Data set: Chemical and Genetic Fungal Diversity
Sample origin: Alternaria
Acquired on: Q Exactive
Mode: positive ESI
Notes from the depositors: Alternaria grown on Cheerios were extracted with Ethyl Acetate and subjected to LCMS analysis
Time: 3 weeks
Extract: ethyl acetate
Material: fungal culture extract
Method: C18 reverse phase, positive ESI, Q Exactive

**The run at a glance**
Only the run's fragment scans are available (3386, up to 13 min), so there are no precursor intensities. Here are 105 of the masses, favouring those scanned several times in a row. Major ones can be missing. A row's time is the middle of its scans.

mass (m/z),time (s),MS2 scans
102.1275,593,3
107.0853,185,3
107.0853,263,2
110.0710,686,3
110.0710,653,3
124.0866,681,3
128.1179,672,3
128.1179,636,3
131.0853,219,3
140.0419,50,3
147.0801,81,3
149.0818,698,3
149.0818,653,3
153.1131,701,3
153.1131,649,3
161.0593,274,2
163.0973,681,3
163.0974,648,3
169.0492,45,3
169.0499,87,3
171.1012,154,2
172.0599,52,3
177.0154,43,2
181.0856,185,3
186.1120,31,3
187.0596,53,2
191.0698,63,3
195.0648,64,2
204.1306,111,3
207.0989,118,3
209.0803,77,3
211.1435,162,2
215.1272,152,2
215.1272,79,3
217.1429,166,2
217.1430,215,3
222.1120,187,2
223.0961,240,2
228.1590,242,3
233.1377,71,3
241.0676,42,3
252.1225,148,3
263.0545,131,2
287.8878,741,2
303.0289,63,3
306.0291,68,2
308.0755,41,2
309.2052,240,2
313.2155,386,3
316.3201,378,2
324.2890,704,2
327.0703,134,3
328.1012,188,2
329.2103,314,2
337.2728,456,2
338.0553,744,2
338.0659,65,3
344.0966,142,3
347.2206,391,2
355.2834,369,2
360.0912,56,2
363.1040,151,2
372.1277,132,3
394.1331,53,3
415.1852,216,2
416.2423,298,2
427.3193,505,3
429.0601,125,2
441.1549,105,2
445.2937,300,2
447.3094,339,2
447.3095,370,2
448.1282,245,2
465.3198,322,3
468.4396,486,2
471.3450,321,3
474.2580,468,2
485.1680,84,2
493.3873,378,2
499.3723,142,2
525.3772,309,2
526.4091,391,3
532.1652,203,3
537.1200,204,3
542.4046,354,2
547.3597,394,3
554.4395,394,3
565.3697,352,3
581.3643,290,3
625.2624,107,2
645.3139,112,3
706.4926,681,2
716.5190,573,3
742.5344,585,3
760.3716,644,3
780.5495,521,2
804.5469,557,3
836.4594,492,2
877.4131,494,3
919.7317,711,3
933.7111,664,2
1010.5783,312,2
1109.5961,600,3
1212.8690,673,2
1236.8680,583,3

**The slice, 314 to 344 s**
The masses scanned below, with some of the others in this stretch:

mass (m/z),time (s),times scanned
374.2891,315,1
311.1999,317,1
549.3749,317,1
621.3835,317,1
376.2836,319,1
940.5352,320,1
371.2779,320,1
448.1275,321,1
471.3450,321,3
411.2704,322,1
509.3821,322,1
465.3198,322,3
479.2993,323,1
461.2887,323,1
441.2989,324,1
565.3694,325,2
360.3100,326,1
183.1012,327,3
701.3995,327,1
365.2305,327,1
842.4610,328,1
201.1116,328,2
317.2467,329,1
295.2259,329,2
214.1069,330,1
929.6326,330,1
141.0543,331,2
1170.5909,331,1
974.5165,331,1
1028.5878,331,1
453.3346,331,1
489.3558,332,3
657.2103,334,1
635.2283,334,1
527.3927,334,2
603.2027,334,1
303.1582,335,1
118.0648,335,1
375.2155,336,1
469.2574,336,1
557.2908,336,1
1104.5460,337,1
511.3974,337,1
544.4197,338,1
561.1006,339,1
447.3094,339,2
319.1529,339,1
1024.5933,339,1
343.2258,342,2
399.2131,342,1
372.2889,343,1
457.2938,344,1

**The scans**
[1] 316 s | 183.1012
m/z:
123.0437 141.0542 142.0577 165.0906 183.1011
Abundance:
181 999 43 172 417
The ion is C10H15O3+.

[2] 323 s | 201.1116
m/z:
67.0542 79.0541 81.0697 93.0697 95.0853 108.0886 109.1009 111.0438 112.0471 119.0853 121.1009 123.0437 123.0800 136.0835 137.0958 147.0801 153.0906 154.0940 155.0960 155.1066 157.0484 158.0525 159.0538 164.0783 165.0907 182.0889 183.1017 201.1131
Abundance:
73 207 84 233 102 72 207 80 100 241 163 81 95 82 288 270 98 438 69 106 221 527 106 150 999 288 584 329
Assigned product ions: 183.1017 C10H15O3+, 165.0907 C10H13O2+, 137.0958 C9H13O+. Ion C10H17O4+, likely [M+H]+ of C10H16O4; structure open.

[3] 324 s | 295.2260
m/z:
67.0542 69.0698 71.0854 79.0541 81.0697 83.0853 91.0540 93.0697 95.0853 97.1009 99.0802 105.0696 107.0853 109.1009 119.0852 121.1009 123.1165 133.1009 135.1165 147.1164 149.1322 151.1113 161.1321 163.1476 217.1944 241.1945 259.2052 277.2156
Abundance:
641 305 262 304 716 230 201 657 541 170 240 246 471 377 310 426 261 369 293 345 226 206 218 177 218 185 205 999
The ion is C18H31O3+.

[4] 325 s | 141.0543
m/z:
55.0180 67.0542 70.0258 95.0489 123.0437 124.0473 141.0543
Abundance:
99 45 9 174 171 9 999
The ion is C7H9O3+.

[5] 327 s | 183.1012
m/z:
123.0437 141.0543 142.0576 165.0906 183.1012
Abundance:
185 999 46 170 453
The ion is C10H15O3+.

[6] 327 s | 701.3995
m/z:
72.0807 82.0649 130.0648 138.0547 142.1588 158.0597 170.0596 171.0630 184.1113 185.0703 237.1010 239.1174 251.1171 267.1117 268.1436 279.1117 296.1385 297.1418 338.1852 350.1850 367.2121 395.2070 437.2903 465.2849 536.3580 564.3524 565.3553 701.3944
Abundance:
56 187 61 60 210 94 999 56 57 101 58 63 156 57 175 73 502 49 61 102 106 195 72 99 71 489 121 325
Low-mass fragments fit 142.1588 C9H20N+, 138.0547 C7H8NO2+, 130.0648 C9H8N+, 82.0649 C5H8N+, 72.0807 C4H10N+.

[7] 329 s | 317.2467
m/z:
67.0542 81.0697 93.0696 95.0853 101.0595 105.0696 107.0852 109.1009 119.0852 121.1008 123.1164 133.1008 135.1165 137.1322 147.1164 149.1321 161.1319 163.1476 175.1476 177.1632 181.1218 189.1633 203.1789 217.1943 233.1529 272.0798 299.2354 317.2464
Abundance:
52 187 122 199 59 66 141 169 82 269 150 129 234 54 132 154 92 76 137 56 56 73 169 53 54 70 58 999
Level 3: related to the [M+H-H2O]+ ion of Lithocholic acid, CC(CCC(=O)O)C1CCC2C3CCC4CC(O)CCC4(C)C3CCC12C, with -C3H6 (-42.0470 Da). Ion formula C21H33O2+. The scaffold is a hypothesis.

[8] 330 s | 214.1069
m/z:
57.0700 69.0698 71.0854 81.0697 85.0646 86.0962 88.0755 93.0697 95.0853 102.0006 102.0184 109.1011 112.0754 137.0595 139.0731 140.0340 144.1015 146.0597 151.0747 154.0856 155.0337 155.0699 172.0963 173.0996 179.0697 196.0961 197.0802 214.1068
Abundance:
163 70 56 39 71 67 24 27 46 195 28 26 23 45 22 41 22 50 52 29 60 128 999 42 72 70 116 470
Fragment formulas: 197.0802 C10H13O4+, 179.0697 C10H11O3+, 172.0963 C8H14NO3+, 155.0699 C8H11O3+, 85.0646 C5H9O+, 57.0700 C4H9+. The ion is C10H16NO4+.

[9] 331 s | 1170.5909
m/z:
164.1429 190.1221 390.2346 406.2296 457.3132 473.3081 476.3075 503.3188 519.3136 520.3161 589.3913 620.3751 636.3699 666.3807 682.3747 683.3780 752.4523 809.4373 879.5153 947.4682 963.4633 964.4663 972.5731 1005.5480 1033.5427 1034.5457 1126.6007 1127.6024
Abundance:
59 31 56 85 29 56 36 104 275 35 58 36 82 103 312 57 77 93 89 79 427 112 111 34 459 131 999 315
Losses from the precursor: CO2 to 1126.6007. Low-mass fragments fit 164.1429 C11H18N+.

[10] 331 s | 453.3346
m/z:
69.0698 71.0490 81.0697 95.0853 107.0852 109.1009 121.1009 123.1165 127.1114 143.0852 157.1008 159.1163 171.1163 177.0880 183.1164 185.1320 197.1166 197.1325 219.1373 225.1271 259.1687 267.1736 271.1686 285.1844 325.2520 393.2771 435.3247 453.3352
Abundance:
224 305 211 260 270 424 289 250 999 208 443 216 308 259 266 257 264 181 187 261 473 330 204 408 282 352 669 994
The ion is C30H45O3+.

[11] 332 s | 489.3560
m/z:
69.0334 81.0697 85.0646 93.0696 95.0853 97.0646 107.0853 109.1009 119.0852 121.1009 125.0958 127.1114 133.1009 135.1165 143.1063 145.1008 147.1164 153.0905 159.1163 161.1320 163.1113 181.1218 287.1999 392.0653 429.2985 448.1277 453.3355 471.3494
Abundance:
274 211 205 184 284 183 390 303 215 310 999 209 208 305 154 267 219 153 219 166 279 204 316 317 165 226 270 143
The ion is C30H49O5+. Class: Prenol lipids.

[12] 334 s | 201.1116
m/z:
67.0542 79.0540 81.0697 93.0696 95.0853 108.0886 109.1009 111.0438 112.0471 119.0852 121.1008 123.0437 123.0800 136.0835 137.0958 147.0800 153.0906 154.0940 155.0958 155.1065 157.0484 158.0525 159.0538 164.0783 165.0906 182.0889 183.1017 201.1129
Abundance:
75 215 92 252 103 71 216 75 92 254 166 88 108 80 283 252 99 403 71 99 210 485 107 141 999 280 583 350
Ion C10H17O4+, likely [M+H]+ of C10H16O4; structure open.

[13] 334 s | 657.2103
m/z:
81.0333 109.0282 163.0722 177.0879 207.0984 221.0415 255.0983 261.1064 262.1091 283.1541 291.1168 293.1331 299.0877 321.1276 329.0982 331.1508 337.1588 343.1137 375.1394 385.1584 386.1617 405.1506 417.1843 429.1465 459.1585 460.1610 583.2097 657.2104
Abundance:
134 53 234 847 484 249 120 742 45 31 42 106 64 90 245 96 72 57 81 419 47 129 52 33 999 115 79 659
Low-mass fragments fit 109.0282 C6H5O2+, 81.0333 C5H5O+.

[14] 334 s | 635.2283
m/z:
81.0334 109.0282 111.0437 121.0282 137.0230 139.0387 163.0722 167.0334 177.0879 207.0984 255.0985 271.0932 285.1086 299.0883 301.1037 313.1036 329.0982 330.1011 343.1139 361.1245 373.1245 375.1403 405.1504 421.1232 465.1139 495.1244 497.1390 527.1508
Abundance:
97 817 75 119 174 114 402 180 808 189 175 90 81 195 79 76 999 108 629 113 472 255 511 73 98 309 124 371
Low-mass fragments fit 139.0387 C7H7O3+, 111.0437 C6H7O2+, 109.0282 C6H5O2+, 81.0334 C5H5O+.

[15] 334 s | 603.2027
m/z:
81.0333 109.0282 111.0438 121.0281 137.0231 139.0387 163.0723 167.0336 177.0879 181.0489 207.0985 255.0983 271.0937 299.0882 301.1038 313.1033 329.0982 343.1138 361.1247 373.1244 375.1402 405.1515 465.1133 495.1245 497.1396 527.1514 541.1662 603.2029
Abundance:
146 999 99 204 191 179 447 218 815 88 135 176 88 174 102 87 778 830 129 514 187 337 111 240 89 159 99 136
Low-mass fragments fit 139.0387 C7H7O3+, 111.0438 C6H7O2+, 109.0282 C6H5O2+, 81.0333 C5H5O+. Formula candidates: C28H36NaO13+ 0.41.

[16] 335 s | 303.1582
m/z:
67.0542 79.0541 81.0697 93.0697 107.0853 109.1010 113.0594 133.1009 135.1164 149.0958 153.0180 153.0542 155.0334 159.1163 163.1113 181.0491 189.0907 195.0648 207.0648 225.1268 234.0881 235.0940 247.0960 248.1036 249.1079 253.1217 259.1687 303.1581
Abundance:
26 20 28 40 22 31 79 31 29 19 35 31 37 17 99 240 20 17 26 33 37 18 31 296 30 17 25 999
The ion is C18H23O4+.

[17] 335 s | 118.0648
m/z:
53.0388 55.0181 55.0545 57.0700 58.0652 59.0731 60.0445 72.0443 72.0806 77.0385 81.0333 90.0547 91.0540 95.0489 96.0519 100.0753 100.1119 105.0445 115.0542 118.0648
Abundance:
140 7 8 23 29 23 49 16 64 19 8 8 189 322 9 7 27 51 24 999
Losses from the precursor: HCN to 91.0540. The ion is C8H8N+. This scan alone may not settle the call.

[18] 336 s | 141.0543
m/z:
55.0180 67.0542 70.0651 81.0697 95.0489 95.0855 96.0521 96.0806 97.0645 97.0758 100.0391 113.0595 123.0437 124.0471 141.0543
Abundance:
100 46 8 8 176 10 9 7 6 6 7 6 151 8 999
The ion is C7H9O3+.

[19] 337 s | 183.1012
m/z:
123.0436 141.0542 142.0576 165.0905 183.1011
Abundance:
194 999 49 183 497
The ion is C10H15O3+.

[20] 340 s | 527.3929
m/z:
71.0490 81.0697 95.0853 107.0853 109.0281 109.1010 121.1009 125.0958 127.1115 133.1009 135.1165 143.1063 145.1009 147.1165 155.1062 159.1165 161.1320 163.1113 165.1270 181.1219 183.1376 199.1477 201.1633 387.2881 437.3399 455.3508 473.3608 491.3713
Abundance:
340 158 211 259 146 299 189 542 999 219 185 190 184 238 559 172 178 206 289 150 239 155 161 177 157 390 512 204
Assigned ions: 155.1062 C9H15O2+, 127.1115 C8H15O+, 125.0958 C8H13O+. Ion C30H55O7+, likely [M+H]+ of C30H54O7; structure open. Class: Prenol lipids.

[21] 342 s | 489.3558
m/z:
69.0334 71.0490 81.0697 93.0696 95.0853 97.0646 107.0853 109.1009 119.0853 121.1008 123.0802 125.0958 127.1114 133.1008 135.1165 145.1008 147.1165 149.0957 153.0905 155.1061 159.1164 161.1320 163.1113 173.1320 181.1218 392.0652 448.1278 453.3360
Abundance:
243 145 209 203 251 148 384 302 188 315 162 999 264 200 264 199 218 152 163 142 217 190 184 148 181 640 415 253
The ion is C30H49O5+.

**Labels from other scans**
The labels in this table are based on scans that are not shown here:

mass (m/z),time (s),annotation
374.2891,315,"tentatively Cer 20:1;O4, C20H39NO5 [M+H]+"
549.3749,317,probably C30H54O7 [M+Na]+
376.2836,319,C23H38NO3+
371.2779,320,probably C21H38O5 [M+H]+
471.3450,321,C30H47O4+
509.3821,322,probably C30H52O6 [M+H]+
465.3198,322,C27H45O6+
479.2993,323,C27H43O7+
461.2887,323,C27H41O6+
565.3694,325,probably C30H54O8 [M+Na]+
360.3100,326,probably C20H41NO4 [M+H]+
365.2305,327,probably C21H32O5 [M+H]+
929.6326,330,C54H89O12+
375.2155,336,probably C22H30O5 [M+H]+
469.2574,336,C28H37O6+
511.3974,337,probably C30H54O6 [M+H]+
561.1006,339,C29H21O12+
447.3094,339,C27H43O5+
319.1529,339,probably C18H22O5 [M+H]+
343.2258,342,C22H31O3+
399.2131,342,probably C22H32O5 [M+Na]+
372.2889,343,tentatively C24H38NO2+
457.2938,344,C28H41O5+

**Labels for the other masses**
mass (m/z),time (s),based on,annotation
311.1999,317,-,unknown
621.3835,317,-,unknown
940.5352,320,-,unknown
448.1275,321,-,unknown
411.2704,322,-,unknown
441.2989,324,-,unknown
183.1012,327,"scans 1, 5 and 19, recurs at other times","C10H15O3+ (perhaps background, or a peak's tail)"
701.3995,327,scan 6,unknown
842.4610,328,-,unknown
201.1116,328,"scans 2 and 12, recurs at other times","probably C10H16O4 [M+H]+ (perhaps background, or a peak's tail)"
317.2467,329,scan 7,C21H33O2+
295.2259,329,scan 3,C18H31O3+
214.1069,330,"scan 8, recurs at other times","C10H16NO4+ (perhaps background, or a peak's tail)"
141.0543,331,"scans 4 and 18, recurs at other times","C7H9O3+ (perhaps background, or a peak's tail)"
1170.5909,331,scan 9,unknown
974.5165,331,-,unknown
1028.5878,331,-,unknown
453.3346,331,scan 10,C30H45O3+
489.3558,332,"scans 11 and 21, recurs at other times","C30H49O5+ (perhaps background, or a peak's tail)"
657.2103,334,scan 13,unknown
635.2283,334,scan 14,unknown
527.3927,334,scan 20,probably C30H54O7 [M+H]+
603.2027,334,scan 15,unknown
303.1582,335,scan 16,C18H23O4+
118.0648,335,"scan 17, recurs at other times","probably C8H8N+ (perhaps background, or a peak's tail)"
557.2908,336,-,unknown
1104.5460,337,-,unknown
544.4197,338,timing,probably [M+NH4]+ of the molecule that gives 527.3927 (C30H54O7)
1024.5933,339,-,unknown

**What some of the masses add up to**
- At 334 s, 2 masses probably come from one molecule, C30H54O7: 527.3927 [M+H]+ and 544.4197 [M+NH4]+.